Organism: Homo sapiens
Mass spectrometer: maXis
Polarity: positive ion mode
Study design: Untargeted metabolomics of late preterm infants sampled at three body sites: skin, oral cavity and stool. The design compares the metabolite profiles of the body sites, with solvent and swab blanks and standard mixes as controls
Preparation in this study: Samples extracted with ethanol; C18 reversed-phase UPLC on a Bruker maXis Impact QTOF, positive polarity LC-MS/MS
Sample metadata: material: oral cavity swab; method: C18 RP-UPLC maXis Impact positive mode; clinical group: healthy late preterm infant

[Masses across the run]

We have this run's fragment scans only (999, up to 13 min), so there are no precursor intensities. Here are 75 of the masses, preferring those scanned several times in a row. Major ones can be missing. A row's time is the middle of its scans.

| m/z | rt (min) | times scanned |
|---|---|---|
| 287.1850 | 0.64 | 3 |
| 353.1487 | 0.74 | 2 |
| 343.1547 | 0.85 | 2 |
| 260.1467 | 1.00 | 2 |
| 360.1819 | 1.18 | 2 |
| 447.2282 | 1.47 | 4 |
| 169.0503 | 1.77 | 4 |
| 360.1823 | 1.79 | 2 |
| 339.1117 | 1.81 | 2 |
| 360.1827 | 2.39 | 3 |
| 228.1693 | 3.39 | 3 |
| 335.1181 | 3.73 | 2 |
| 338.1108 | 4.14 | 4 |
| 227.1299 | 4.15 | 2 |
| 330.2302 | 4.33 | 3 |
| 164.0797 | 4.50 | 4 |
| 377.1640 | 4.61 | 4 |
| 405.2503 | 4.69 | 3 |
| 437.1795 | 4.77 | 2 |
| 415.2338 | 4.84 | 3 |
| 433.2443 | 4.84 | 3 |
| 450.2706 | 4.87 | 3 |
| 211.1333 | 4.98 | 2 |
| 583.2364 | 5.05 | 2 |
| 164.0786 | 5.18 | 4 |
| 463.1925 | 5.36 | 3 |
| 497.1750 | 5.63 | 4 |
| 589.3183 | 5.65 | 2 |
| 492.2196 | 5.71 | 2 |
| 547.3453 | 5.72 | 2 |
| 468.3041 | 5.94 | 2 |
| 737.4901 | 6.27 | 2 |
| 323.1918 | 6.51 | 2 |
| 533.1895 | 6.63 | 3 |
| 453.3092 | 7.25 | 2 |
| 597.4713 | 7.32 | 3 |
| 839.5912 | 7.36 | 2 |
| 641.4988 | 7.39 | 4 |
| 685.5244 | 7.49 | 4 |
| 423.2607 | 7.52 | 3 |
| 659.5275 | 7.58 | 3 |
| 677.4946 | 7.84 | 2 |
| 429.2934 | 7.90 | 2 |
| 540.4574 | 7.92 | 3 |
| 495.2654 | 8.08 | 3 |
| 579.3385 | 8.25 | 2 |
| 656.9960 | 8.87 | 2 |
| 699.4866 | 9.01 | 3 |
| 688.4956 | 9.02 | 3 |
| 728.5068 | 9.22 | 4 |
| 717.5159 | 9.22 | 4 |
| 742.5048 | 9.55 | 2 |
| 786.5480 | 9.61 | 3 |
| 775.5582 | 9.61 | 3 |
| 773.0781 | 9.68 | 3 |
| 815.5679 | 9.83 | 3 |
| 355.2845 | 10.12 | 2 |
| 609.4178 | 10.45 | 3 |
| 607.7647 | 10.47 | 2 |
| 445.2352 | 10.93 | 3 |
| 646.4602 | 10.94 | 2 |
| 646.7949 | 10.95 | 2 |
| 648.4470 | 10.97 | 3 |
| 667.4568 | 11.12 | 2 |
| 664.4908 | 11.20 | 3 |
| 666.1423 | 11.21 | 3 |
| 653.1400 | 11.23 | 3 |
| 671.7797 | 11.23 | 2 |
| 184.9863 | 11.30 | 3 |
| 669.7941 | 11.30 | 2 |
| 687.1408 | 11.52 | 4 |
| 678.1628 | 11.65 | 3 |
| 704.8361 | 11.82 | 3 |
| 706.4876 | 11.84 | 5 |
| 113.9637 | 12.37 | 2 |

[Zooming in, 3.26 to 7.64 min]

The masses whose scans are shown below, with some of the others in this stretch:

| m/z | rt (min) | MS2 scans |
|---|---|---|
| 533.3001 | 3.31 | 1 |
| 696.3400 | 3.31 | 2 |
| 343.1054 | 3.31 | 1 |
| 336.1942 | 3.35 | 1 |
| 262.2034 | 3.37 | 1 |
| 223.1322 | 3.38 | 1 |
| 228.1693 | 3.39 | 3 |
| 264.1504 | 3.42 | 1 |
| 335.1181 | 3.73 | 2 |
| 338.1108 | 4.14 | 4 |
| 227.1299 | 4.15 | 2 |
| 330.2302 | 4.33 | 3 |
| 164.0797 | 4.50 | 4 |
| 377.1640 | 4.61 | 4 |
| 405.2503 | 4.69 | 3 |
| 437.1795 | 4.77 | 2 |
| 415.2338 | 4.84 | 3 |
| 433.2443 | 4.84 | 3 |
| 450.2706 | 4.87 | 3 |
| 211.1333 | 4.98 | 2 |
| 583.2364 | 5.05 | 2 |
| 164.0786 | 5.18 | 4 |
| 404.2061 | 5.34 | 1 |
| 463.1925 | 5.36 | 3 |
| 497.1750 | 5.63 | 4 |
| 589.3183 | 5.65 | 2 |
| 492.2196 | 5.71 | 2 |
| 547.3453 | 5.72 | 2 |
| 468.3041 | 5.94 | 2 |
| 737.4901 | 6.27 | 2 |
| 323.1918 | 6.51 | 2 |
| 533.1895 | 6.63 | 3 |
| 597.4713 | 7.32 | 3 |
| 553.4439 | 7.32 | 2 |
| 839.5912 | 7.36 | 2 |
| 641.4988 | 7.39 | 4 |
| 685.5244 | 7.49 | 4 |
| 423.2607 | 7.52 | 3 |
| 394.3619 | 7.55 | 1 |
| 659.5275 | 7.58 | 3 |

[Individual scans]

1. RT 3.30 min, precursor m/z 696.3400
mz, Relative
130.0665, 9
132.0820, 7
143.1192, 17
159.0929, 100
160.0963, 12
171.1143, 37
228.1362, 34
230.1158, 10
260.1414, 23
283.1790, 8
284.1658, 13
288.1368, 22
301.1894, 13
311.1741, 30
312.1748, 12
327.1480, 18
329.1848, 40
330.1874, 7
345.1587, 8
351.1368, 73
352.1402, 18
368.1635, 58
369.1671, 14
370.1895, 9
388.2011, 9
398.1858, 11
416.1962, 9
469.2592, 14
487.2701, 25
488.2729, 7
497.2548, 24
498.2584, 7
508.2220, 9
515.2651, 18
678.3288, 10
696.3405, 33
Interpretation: Tentatively CC(NC(=O)C(N)C(C)C)C(=O)NCC(=O)NC(C(=O)NC(Cc1c[nH]c2ccccc12)C(=O)NC(Cc1ccc(O)cc1)C(=O)O)C(C)O or a related isomer (C34H45N7O9, [M+H]+). Class: Polypeptides.
Peak assignments: m/z 696.3405 C34H46N7O9+ precursor; m/z 678.3288 C34H44N7O8+; m/z 228.1362 C10H18N3O3+; m/z 171.1143 C8H15N2O2+; m/z 159.0929 C10H11N2+; m/z 143.1192 C7H15N2O+; m/z 132.0820 C9H10N+; m/z 130.0665 C9H8N+
Structure candidates for C34H45N7O9 [M+H]+, most likely first: CC(NC(=O)C(N)C(C)C)C(=O)NCC(=O)NC(C(=O)NC(Cc1c[nH]c2ccccc12)C(=O)NC(Cc1ccc(O)cc1)C(=O)O)C(C)O 41%; other 59%

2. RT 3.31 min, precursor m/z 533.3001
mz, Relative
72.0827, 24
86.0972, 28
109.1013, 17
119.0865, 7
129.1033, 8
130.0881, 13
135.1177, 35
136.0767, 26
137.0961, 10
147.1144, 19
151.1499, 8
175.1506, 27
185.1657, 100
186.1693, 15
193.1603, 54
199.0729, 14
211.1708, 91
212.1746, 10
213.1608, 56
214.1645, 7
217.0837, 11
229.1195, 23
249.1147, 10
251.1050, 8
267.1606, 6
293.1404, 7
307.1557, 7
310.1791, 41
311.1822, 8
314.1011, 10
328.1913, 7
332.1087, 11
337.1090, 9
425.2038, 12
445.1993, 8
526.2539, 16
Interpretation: Low-mass fragments fit 151.1499 C11H19+, 86.0972 C5H12N+, 72.0827 C4H10N+. Often a marker: 86.0972 (leucine or isoleucine immonium); isomers are possible.

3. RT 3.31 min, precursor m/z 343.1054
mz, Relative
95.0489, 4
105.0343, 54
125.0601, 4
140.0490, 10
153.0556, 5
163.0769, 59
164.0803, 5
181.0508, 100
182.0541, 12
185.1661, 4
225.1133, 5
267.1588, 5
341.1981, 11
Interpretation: Tentatively COc1cc(C(=O)OCC2OC(O)C(O)C(O)C2O)cc(OC)c1O or a related isomer (C15H20O10, [M+H-H2O]+).
Peak assignments: m/z 225.1133 C12H17O4+; m/z 181.0508 C9H9O4+; m/z 163.0769 C10H11O2+; m/z 153.0556 C8H9O3+; m/z 125.0601 C7H9O2+; m/z 105.0343 C7H5O+; m/z 95.0489 C6H7O+
Structure candidates for C15H20O10 [M+H-H2O]+, most likely first: COc1cc(C(=O)OCC2OC(O)C(O)C(O)C2O)cc(OC)c1O 30%; Benzoic acid + 1O, 2MeO, O-Hex, COc1cc(C(=O)OC2OC(CO)C(O)C(O)C2O)cc(OC)c1O 8%; COc1cc(C(=O)OC2C(O)OC(CO)C(O)C2O)cc(OC)c1O 5%; COc1cc(C(=O)OC2C(O)C(O)OC(CO)C2O)cc(OC)c1O (in silico) 4%; other 53%

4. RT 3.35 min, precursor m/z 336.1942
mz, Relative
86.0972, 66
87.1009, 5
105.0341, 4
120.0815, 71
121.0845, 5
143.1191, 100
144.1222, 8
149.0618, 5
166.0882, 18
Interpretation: Likely formula C17H25N3O4 ([M+H]+, ion C17H26N3O4+).
Peak assignments: m/z 166.0882 C9H12NO2+; m/z 149.0618 C9H9O2+; m/z 143.1191 C7H15N2O+; m/z 120.0815 C8H10N+; m/z 105.0341 C7H5O+; m/z 86.0972 C5H12N+

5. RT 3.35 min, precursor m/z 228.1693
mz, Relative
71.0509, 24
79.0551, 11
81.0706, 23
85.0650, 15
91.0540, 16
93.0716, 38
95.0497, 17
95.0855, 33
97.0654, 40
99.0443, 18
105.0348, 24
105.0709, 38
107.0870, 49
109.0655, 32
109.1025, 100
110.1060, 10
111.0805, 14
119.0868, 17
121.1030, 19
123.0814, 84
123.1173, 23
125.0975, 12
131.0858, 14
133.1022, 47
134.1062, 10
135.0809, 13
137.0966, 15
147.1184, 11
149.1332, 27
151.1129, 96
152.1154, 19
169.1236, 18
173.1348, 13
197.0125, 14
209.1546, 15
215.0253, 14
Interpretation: Likely formula C13H22O3 ([M+H]+, ion C13H23O3+). What was isolated is the M+1 isotope of that ion.

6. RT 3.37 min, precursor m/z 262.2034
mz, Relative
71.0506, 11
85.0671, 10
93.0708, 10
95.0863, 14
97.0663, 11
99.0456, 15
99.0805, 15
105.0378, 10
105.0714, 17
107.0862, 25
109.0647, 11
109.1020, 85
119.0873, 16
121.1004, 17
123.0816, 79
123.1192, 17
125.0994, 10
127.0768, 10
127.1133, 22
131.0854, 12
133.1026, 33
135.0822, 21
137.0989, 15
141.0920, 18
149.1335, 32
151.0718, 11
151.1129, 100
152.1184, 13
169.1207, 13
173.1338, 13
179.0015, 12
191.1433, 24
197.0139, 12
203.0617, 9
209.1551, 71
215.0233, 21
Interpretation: Likely formula C13H24O4 ([M+NH4]+, ion C13H28NO4+).
Peak assignments: m/z 209.1551 C13H21O2+; m/z 191.1433 C13H19O+; m/z 173.1338 C13H17+; m/z 151.1129 C10H15O+; m/z 149.1335 C11H17+; m/z 141.0920 C8H13O2+; m/z 135.0822 C9H11O+; m/z 133.1026 C10H13+; m/z 131.0854 C10H11+; m/z 127.1133 C8H15O+; m/z 127.0768 C7H11O2+; m/z 123.1192 C9H15+; m/z 123.0816 C8H11O+; m/z 121.1004 C9H13+; m/z 119.0873 C9H11+; m/z 109.1020 C8H13+; m/z 109.0647 C7H9O+; m/z 107.0862 C8H11+; m/z 105.0714 C8H9+; m/z 99.0805 C6H11O+; m/z 99.0456 C5H7O2+; m/z 97.0663 C6H9O+; m/z 95.0863 C7H11+; m/z 93.0708 C7H9+; m/z 71.0506 C4H7O+

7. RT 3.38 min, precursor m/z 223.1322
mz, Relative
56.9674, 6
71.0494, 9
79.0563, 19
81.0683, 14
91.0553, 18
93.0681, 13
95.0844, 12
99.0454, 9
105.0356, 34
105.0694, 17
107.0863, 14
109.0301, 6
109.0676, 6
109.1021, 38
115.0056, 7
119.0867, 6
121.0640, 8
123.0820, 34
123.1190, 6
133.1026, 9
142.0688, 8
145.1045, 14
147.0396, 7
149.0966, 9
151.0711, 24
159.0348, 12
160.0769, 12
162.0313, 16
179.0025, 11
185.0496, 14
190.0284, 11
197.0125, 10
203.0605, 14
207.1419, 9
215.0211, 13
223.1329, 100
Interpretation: Best ion formula, uncertain: C13H19O3+.
Peak assignments: m/z 223.1329 C13H19O3+ precursor; m/z 149.0966 C10H13O+; m/z 133.1026 C10H13+; m/z 123.1190 C9H15+; m/z 123.0820 C8H11O+; m/z 121.0640 C8H9O+; m/z 119.0867 C9H11+; m/z 109.1021 C8H13+; m/z 109.0301 C6H5O2+; m/z 107.0863 C8H11+; m/z 105.0694 C8H9+; m/z 105.0356 C7H5O+; m/z 99.0454 C5H7O2+; m/z 95.0844 C7H11+; m/z 91.0553 C7H7+; m/z 81.0683 C6H9+; m/z 79.0563 C6H7+; m/z 71.0494 C4H7O+

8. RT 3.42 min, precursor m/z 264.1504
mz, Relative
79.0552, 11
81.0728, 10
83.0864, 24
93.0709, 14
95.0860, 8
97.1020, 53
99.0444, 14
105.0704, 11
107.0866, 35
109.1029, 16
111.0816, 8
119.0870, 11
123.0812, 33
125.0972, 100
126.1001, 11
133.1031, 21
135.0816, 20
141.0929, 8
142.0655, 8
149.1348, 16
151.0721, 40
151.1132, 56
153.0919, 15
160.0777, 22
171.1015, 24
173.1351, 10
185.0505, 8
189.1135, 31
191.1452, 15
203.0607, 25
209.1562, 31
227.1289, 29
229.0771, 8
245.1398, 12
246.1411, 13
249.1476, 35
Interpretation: Tentatively the lipid MG 9:1;O2 (C12H22O6, [M+H]+). What was isolated is the M+1 isotope of that ion.

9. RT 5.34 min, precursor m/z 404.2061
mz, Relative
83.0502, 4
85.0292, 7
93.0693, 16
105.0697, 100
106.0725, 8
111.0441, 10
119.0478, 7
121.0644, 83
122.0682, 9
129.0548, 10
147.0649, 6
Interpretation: Likely formula C22H26O6 ([M+NH4]+, ion C22H30NO6+).
Peak assignments: m/z 147.0649 C6H11O4+; m/z 129.0548 C6H9O3+; m/z 121.0644 C8H9O+; m/z 119.0478 C8H7O+; m/z 111.0441 C6H7O2+; m/z 105.0697 C8H9+; m/z 93.0693 C7H9+; m/z 85.0292 C4H5O2+; m/z 83.0502 C5H7O+
Structure candidates for C22H26O6 [M+NH4]+, most likely first: Cc1ccc(C2OC3COC(c4ccc(C)cc4)OC3C(C(O)CO)O2)cc1 47%; Cc1ccc(C2OCC(C(O)C(O)C3COC(c4ccc(C)cc4)O3)O2)cc1 9%; Cc1ccccc1C1OC2COC(c3ccccc3C)OC2C(C(O)CO)O1 4%; Cc1ccc(C2OCC(C3OC(c4ccc(C)cc4)OC3C(O)CO)O2)cc1 3%; other 37%

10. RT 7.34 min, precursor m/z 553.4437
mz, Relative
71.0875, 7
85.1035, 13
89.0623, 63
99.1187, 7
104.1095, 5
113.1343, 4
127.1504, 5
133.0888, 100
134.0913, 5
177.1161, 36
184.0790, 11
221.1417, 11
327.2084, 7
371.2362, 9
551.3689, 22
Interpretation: Composition C28H61N2O8+; not identified further. This ion alone may not settle the call.
Peak assignments: m/z 371.2362 C15H35N2O8+; m/z 127.1504 C9H19+; m/z 113.1343 C8H17+; m/z 99.1187 C7H15+; m/z 71.0875 C5H11+

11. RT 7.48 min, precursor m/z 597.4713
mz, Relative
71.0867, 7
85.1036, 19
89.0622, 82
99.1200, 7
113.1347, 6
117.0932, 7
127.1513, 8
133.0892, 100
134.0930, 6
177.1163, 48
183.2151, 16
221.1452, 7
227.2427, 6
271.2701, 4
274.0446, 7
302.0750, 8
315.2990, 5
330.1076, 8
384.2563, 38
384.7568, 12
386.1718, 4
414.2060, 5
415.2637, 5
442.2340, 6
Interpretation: Low-mass fragments fit 117.0932 C6H13O2+, 113.1347 C8H17+, 71.0867 C5H11+.

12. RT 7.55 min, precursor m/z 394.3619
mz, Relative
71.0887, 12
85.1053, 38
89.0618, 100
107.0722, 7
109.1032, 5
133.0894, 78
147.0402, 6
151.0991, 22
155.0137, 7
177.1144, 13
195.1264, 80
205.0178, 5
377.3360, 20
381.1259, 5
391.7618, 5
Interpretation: Mass differences fit NH3 to 377.3360. Low-mass fragments fit 109.1032 C8H13+, 89.0618 C4H9O2+. Often a marker: 89.0618 (polyethylene glycol unit); isomers are possible.

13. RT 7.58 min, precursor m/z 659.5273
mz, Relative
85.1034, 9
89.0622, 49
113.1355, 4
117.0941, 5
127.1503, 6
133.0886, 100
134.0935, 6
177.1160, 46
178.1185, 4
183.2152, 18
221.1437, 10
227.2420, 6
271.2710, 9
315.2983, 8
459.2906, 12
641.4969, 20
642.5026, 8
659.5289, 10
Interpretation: Best ion formula, uncertain: C39H72NaO6+. The call may need more than this one scan. Much of the strong signal is not assigned to this ion.

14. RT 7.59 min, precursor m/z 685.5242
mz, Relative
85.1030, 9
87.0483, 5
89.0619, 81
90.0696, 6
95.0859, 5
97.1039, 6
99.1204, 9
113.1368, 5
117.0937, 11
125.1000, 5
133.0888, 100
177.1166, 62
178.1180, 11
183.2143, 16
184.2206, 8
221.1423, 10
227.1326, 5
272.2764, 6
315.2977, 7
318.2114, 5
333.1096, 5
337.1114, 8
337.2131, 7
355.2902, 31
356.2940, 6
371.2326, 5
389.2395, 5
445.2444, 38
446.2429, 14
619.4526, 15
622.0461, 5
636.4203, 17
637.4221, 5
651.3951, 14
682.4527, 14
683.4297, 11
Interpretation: Low-mass fragments fit 89.0619 C4H9O2+, 85.1030 C6H13+. Often a marker: 89.0619 (polyethylene glycol unit); isomers are possible.

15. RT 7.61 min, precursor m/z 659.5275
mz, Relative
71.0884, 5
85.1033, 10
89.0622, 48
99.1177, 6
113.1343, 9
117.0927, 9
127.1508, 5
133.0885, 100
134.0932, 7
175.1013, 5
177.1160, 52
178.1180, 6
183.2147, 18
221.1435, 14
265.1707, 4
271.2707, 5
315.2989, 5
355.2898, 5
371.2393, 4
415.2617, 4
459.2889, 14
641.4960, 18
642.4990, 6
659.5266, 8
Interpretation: Low-mass fragments fit 113.1343 C8H17+, 99.1177 C7H15+, 85.1033 C6H13+.

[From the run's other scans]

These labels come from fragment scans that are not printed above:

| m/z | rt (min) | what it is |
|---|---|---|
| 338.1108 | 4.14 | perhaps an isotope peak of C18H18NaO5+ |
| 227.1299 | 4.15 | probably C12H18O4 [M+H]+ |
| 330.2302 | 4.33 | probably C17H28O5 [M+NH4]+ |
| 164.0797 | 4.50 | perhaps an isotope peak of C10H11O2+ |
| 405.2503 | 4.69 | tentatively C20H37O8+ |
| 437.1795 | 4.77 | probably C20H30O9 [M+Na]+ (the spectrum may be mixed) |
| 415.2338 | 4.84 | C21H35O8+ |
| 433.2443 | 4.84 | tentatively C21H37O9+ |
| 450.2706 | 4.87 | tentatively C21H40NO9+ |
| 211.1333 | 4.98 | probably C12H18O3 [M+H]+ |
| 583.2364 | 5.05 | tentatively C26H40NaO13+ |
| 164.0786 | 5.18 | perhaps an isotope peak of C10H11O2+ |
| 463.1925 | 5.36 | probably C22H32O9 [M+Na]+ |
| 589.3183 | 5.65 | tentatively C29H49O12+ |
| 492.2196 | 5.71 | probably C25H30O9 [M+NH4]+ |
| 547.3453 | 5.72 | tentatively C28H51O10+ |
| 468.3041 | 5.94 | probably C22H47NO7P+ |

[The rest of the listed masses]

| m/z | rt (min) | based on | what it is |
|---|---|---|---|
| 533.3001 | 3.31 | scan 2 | not assigned |
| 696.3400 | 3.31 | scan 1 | tentatively CC(NC(=O)C(N)C(C)C)C(=O)NCC(=O)NC(C(=O)NC(Cc1c[nH]c2ccccc12)C(=O)NC(Cc1ccc(O)cc1)C(=O)O)C(C)O or an isomer, C34H45N7O9 [M+H]+ |
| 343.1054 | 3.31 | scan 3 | tentatively COc1cc(C(=O)OCC2OC(O)C(O)C(O)C2O)cc(OC)c1O or an isomer, C15H20O10 [M+H-H2O]+ |
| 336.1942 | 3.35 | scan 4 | probably C17H25N3O4 [M+H]+ |
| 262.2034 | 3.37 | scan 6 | probably C13H24O4 [M+NH4]+ |
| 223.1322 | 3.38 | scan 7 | tentatively C13H19O3+ |
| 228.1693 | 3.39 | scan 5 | perhaps an isotope peak of C13H23O3+ |
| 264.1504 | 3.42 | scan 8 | perhaps an isotope peak of C12H23O6+ |
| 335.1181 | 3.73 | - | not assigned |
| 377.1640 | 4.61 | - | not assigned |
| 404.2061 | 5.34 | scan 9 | probably C22H26O6 [M+NH4]+ |
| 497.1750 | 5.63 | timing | probably [M+Na]+ of the molecule that gives 492.2196 (C25H30O9) |
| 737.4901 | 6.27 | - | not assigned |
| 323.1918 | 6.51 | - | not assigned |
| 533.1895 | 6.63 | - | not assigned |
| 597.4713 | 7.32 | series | probably a PEG-type polymer or detergent, in a series 44.026 Da apart in neutral mass |
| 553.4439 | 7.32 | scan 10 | probably C28H61N2O8+ |
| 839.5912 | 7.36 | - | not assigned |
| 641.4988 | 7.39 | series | probably a PEG-type polymer or detergent, in a series 44.026 Da apart in neutral mass |
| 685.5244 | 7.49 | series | probably a PEG-type polymer or detergent, in a series 44.026 Da apart in neutral mass |
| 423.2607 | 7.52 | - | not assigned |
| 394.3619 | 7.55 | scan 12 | not assigned |
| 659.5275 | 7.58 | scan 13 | tentatively C39H72NaO6+ (the spectrum may be mixed) |

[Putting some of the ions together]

- At 5.71 min, 2 masses probably come from one molecule, C25H30O9: 492.2196 [M+NH4]+ and 497.1750 [M+Na]+.